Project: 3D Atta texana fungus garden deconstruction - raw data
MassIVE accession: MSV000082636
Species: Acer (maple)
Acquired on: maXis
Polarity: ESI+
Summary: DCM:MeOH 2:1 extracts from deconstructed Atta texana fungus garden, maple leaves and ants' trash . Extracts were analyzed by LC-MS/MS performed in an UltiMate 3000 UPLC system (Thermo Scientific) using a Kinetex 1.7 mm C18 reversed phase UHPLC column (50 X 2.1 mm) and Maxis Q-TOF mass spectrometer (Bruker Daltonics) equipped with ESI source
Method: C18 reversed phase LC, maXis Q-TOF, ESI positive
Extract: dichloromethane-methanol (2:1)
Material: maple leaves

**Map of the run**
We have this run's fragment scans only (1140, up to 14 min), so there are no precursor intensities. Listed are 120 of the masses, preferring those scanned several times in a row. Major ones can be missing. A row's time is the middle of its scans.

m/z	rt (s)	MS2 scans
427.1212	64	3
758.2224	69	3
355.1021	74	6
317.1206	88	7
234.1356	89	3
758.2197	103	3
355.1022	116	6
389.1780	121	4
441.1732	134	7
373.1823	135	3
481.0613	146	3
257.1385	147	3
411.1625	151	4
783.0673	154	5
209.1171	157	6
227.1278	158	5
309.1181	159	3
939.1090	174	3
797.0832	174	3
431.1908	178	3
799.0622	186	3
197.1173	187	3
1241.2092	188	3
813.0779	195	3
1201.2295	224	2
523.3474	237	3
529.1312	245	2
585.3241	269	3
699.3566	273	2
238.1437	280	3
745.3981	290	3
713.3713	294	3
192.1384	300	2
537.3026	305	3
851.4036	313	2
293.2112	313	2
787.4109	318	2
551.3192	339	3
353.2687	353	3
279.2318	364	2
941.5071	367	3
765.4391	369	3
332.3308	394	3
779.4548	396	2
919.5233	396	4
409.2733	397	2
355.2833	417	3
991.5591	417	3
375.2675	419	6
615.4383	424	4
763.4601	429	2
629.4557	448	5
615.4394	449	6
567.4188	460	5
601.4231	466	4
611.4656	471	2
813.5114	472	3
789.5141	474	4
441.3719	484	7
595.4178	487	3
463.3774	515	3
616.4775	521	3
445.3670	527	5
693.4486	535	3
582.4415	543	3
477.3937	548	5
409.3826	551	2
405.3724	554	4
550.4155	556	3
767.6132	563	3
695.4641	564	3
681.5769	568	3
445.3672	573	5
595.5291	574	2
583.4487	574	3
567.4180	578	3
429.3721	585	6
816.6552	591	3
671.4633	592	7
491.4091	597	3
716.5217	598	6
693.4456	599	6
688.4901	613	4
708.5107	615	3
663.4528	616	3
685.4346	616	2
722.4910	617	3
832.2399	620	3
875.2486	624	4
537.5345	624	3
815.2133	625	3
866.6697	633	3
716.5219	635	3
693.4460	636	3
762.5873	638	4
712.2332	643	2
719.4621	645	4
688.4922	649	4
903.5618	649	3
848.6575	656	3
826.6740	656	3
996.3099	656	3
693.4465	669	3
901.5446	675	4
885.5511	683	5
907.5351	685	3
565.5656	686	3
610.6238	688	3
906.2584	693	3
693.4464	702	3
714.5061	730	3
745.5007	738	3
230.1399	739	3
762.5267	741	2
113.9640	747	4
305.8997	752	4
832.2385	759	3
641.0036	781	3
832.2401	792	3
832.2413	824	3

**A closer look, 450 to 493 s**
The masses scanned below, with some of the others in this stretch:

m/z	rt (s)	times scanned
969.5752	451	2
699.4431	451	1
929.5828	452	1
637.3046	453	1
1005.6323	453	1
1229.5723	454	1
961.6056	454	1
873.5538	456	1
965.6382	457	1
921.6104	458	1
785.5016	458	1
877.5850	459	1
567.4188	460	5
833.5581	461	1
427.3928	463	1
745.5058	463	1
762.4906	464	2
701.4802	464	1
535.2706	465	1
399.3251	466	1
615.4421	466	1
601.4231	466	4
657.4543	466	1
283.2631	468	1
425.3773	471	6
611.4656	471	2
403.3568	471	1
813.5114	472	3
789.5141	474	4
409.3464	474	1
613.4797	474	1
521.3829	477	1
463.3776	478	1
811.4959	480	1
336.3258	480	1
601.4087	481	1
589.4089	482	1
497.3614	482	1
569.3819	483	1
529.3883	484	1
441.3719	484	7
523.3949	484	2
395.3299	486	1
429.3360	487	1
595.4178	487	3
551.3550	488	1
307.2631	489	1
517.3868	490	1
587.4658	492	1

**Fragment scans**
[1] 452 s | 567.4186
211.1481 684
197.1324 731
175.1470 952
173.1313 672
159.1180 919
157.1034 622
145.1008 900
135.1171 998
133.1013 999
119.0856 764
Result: Composition C40H55O2+; not identified further.
Peak assignments:
119.0856 C9H11+
133.1013 C10H13+
135.1171 C10H15+
145.1008 C11H13+
197.1324 C15H17+
211.1481 C16H19+

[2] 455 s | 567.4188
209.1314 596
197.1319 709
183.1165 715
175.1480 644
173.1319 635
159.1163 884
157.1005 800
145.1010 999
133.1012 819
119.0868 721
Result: Composition C40H55O2+; not identified further. Likely class: Prenol lipids.
Peak assignments:
133.1012 C10H13+
145.1010 C11H13+
157.1005 C12H13+
159.1163 C12H15+
173.1319 C13H17+
175.1480 C13H19+
183.1165 C14H15+
197.1319 C15H17+

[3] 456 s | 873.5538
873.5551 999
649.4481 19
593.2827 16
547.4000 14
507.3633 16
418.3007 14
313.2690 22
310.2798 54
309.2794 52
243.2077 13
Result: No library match. No confident formula.

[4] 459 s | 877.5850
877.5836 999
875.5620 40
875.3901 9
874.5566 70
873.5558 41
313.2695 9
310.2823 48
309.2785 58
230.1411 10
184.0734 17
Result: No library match. No confident formula.

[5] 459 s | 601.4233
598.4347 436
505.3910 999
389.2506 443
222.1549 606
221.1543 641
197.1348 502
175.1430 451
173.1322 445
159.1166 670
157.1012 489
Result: Best ion formula, uncertain: C40H57O4+.

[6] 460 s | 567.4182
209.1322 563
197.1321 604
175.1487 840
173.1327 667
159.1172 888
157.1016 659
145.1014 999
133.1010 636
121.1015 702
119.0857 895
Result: Composition C40H55O2+; not identified further. Likely class: Prenol lipids.
Peak assignments:
119.0857 C9H11+
121.1015 C9H13+
133.1010 C10H13+
145.1014 C11H13+
157.1016 C12H13+
159.1172 C12H15+
173.1327 C13H17+
175.1487 C13H19+
197.1321 C15H17+
209.1322 C16H17+

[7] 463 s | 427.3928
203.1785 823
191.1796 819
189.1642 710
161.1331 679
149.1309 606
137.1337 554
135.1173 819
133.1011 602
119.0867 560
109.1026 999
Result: Composition C30H51O+; not identified further. This scan alone may not settle the call.

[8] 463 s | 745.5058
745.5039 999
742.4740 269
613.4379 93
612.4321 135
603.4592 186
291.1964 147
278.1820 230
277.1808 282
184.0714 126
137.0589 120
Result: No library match. No confident formula.

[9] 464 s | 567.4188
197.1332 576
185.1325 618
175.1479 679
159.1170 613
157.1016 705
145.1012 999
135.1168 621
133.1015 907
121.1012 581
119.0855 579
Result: Likely formula C40H54O2 ([M+H]+, ion C40H55O2+).
Peak assignments:
119.0855 C9H11+
121.1012 C9H13+
133.1015 C10H13+
135.1168 C10H15+
145.1012 C11H13+
157.1016 C12H13+
159.1170 C12H15+
175.1479 C13H19+
185.1325 C14H17+
197.1332 C15H17+

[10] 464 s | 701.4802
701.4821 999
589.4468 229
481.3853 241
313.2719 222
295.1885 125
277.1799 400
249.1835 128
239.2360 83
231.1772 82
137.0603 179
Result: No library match. No confident formula. Small ions: 137.0603 C8H9O2+.

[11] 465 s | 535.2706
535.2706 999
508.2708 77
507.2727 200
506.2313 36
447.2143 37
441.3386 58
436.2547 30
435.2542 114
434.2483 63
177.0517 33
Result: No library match. No confident formula.

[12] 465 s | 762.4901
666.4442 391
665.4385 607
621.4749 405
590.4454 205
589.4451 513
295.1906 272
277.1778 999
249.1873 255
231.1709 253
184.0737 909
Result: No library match. No confident formula. Mass differences fit C2H8NO4P to 621.4749.

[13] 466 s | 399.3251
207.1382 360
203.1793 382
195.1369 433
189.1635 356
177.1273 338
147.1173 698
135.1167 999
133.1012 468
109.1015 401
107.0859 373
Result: Best ion formula, uncertain: C27H43O2+.
Peak assignments:
107.0859 C8H11+
109.1015 C8H13+
133.1012 C10H13+
135.1167 C10H15+
147.1173 C11H15+
177.1273 C12H17O+
189.1635 C14H21+
203.1793 C15H23+
207.1382 C13H19O2+

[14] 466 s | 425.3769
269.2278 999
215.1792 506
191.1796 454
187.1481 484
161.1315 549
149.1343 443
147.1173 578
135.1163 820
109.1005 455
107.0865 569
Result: Composition C30H49O+; not identified further.
Peak assignments:
107.0865 C8H11+
109.1005 C8H13+
135.1163 C10H15+
147.1173 C11H15+
187.1481 C14H19+
191.1796 C14H23+
215.1792 C16H23+
269.2278 C20H29+

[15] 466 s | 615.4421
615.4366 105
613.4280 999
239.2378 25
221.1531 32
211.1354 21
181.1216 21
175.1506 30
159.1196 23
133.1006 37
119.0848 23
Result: Best ion formula, uncertain: C41H59O4+. This scan alone may not settle the call.

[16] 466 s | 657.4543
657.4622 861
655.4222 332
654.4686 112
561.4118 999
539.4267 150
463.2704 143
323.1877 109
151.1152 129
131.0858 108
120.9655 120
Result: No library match. No confident formula. Small ions: 131.0858 C10H11+.

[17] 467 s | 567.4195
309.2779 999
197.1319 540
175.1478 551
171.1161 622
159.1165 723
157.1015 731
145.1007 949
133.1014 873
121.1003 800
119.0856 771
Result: Likely formula C40H54O2 ([M+H]+, ion C40H55O2+).
Peak assignments:
119.0856 C9H11+
133.1014 C10H13+
145.1007 C11H13+
157.1015 C12H13+
159.1165 C12H15+
171.1161 C13H15+
175.1478 C13H19+
197.1319 C15H17+
309.2779 C20H37O2+
Ranked candidates for C40H54O2 [M+H]+:
Diatoxanthin, CC(C#CC1=C(C)CC(O)CC1(C)C)=CC=CC(C)=CC=CC=C(C)C=CC=C(C)C=CC1=C(C)CC(O)CC1(C)C (0.10)
something else (0.90)

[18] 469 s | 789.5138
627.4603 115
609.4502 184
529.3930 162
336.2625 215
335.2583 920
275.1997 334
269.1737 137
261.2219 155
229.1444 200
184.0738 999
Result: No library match. No confident formula. Mass differences fit C6H10O5 to 627.4603, C6H12O6 to 609.4502.

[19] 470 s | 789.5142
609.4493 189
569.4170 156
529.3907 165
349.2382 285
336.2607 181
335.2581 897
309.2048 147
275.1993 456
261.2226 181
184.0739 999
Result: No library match. No confident formula.

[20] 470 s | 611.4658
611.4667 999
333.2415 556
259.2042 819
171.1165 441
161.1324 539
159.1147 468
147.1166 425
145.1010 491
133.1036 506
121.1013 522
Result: Composition C39H63O5+; not identified further.

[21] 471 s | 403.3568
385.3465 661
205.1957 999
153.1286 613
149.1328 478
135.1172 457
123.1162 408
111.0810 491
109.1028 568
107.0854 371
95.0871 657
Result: Likely formula C27H46O2 ([M+H]+, ion C27H47O2+).
Peak assignments:
107.0854 C8H11+
111.0810 C7H11O+
123.1162 C9H15+
135.1172 C10H15+
149.1328 C11H17+
205.1957 C15H25+
385.3465 C27H45O+ (H2O lost)

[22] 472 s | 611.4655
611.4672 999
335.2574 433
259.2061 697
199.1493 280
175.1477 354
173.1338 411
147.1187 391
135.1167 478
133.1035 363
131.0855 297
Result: Likely formula C39H62O5 ([M+H]+, ion C39H63O5+).

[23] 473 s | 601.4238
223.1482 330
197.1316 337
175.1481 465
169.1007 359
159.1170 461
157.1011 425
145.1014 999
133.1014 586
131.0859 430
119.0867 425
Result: Composition C40H57O4+; not identified further. Likely class: Prenol lipids.
Peak assignments:
131.0859 C10H11+
133.1014 C10H13+
145.1014 C11H13+
157.1011 C12H13+
159.1170 C12H15+
169.1007 C13H13+
175.1481 C13H19+
223.1482 C17H19+

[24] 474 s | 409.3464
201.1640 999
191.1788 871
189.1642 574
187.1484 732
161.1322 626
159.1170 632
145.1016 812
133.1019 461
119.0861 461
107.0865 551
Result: Composition C29H45O+; not identified further. May be an in-source fragment.
Peak assignments:
107.0865 C8H11+
119.0861 C9H11+
133.1019 C10H13+
145.1016 C11H13+
159.1170 C12H15+
161.1322 C12H17+
187.1484 C14H19+
189.1642 C14H21+
191.1788 C14H23+
201.1640 C15H21+

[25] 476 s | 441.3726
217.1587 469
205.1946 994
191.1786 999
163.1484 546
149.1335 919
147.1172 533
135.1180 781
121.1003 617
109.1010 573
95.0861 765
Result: Composition C30H49O2+; not identified further.
Peak assignments:
95.0861 C7H11+
109.1010 C8H13+
135.1180 C10H15+
147.1172 C11H15+
149.1335 C11H17+
163.1484 C12H19+
205.1946 C15H25+
217.1587 C15H21O+

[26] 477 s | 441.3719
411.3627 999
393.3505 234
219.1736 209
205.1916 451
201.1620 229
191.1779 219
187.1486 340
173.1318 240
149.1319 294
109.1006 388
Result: Composition C30H49O2+; not identified further.
Peak assignments:
109.1006 C8H13+
149.1319 C11H17+
173.1318 C13H17+
187.1486 C14H19+
219.1736 C15H23O+
393.3505 C29H45+ (CH4O2 lost)
411.3627 C29H47O+ (CH2O lost)

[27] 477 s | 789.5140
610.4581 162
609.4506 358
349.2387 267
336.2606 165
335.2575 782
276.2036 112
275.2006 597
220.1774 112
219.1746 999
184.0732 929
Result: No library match. No confident formula. Mass differences fit C6H12O6 to 609.4506.

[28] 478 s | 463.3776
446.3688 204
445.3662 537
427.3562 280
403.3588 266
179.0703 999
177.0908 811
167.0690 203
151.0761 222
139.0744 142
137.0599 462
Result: Likely formula C29H50O4 ([M+H]+, ion C29H51O4+).
Peak assignments:
137.0599 C8H9O2+
151.0761 C9H11O2+
177.0908 C11H13O2+
179.0703 C10H11O3+
403.3588 C27H47O2+ (C2H4O2 lost)
427.3562 C29H47O2+ (2 H2O lost)
445.3662 C29H49O3+ (H2O lost)
Ranked candidates for C29H50O4 [M+H]+:
Alpha-Tocospiro A, CC(=O)C1(O)C(C)=C(C)C(=O)C12CCC(C)(CCCC(C)CCCC(C)CCCC(C)C)O2 (0.06)
CC(=O)C12OC(C)(CCCC(C)CCCC(C)CCCC(C)C)CCC1(O)C(=O)C(C)=C2C (0.04)
CC1=C2CCC(C)(CCCC(C)CCCC(C)CCCC(C)C)OC23OC3(C)C(C)(O)C1=O (0.04)
CC1=C(C)C(=O)C2(CCC(C)(O)CCCC(C)CCCC(C)CCCC(C)C)OC2(C)C1=O (0.03)
something else (0.83)

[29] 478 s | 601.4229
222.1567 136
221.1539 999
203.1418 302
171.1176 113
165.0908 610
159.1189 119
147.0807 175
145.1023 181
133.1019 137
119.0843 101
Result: Composition C40H57O4+; not identified further. Likely class: Prenol lipids.
Peak assignments:
133.1019 C10H13+
145.1023 C11H13+
147.0807 C10H11O+
165.0908 C10H13O2+
171.1176 C13H15+
221.1539 C14H21O2+

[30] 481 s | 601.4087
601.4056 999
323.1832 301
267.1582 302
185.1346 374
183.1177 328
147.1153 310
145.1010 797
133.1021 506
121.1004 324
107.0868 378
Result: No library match. No confident formula. Small ions: 145.1010 C11H13+, 133.1021 C10H13+.

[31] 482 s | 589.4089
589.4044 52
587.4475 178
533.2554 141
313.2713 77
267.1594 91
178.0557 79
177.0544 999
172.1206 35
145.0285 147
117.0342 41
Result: Best ion formula, uncertain: C35H57O7+.
Peak assignments:
117.0342 C8H5O+
145.0285 C9H5O2+
177.0544 C10H9O3+
267.1594 C15H23O4+
589.4044 C35H57O7+ (precursor)

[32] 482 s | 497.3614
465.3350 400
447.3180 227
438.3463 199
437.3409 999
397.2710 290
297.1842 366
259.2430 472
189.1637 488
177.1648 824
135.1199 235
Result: Composition C32H49O4+; not identified further.
Peak assignments:
177.1648 C13H21+
189.1637 C14H21+
259.2430 C19H31+
297.1842 C20H25O2+
437.3409 C30H45O2+ (C2H4O2 lost)
465.3350 C31H45O3+ (CH4O lost)

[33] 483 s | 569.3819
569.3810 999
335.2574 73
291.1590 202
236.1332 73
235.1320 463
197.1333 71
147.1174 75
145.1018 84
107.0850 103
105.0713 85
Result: Likely formula C33H54O6 ([M+Na]+, ion C33H54NaO6+).
Peak assignments:
107.0850 C8H11+
145.1018 C11H13+
147.1174 C11H15+
197.1333 C15H17+
235.1320 C14H19O3+
291.1590 C17H23O4+
569.3810 C33H54NaO6+ (precursor)

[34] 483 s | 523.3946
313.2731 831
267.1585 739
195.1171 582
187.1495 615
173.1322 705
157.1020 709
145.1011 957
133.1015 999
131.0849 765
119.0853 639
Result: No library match. No confident formula. Small ions: 173.1322 C13H17+, 157.1020 C12H13+, 145.1011 C11H13+, 133.1015 C10H13+, 131.0849 C10H11+, 119.0853 C9H11+.

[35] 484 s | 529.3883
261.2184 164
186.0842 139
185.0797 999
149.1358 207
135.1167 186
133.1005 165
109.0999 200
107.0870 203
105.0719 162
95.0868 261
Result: Best ion formula, uncertain: C33H53O5+.

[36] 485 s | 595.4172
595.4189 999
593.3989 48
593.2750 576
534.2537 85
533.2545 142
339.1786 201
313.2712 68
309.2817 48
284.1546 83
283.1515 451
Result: Likely formula C32H60O8 ([M+Na]+, ion C32H60NaO8+).

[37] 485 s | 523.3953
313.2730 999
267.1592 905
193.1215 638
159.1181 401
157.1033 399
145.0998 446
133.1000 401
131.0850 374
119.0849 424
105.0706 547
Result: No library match. No confident formula. Small ions: 131.0850 C10H11+, 119.0849 C9H11+, 105.0706 C8H9+.

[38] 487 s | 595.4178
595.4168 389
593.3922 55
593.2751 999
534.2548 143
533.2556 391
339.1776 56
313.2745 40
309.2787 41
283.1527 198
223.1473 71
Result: Composition C32H60NaO8+; not identified further. This scan alone may not settle the call. Much of the strong signal is not assigned to this ion.

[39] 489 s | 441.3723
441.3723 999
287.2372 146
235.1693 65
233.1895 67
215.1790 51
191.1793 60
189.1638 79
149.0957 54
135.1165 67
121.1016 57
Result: C30H48O2, [M+H]+: 11-oxo-alpha-amyrin or an isomer (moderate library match). CC1CCC2(C)CCC3(C)C(=CC(=O)C4C5(C)CCC(O)C(C)(C)C5CCC43C)C2C1C.
Peak assignments:
121.1016 C9H13+
135.1165 C10H15+
149.0957 C10H13O+
189.1638 C14H21+
191.1793 C14H23+
215.1790 C16H23+
233.1895 C16H25O+
235.1693 C15H23O2+
287.2372 C20H31O+
441.3723 C30H49O2+ (precursor)

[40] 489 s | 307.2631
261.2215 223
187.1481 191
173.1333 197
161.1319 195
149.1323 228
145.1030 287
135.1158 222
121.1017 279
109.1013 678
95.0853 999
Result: Composition C20H35O2+; not identified further.
Peak assignments:
95.0853 C7H11+
109.1013 C8H13+
121.1017 C9H13+
149.1323 C11H17+
161.1319 C12H17+
261.2215 C18H29O+ (C2H6O lost)

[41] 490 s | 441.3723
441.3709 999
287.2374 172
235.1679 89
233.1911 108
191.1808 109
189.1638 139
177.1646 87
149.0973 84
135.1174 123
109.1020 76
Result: [M+H]+ of C30H48O2, probably 11-oxo-alpha-amyrin, CC1CCC2(C)CCC3(C)C(=CC(=O)C4C5(C)CCC(O)C(C)(C)C5CCC43C)C2C1C.
Peak assignments:
109.1020 C8H13+
135.1174 C10H15+
177.1646 C13H21+
189.1638 C14H21+
233.1911 C16H25O+
287.2374 C20H31O+
441.3709 C30H49O2+ (precursor)
Ranked candidates for C30H48O2 [M+H]+:
11-oxo-alpha-amyrin, CC1CCC2(C)CCC3(C)C(=CC(=O)C4C5(C)CCC(O)C(C)(C)C5CCC43C)C2C1C (0.71)
11-oxo-beta-amyrin, CC1(C)CCC2(C)CCC3(C)C(=CC(=O)C4C5(C)CCC(O)C(C)(C)C5CCC43C)C2C1 (0.16)
something else (0.13)

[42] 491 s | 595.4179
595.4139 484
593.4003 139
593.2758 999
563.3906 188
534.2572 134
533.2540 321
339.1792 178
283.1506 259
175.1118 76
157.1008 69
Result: Likely formula C32H60O8 ([M+Na]+, ion C32H60NaO8+).

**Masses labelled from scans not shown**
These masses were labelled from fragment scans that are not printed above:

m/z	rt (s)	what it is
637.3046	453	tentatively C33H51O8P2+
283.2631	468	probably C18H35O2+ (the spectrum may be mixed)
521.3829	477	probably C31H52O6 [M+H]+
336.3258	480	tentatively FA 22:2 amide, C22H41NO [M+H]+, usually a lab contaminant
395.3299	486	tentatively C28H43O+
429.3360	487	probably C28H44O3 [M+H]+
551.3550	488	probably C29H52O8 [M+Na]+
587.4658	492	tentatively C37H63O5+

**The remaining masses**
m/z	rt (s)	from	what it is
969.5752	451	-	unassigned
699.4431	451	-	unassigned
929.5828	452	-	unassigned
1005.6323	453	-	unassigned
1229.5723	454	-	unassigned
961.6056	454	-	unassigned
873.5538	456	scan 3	unassigned
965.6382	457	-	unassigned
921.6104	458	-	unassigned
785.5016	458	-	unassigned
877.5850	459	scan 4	unassigned
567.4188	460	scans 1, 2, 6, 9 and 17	probably C40H54O2 [M+H]+
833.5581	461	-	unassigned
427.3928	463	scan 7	probably C30H51O+
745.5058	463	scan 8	unassigned
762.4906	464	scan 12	unassigned
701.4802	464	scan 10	unassigned
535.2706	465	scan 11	unassigned
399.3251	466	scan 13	tentatively C27H43O2+
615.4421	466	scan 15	tentatively C41H59O4+
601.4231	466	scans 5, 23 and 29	tentatively C40H57O4+
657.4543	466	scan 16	unassigned
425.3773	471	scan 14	C30H49O+
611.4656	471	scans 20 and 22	probably C39H62O5 [M+H]+
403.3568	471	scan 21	probably C27H46O2 [M+H]+
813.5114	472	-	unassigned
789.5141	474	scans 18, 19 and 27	unassigned
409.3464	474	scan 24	C29H45O+
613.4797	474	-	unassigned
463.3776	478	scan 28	probably C29H50O4 [M+H]+
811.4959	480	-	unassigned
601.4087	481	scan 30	unassigned
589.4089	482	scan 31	tentatively C35H57O7+
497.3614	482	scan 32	C32H49O4+
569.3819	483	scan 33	probably C33H54O6 [M+Na]+
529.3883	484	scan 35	tentatively C33H53O5+
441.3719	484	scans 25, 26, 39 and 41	likely 11-oxo-alpha-amyrin, C30H48O2 [M+H]+
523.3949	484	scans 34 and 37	unassigned
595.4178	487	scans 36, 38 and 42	probably C32H60O8 [M+Na]+
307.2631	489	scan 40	C20H35O2+
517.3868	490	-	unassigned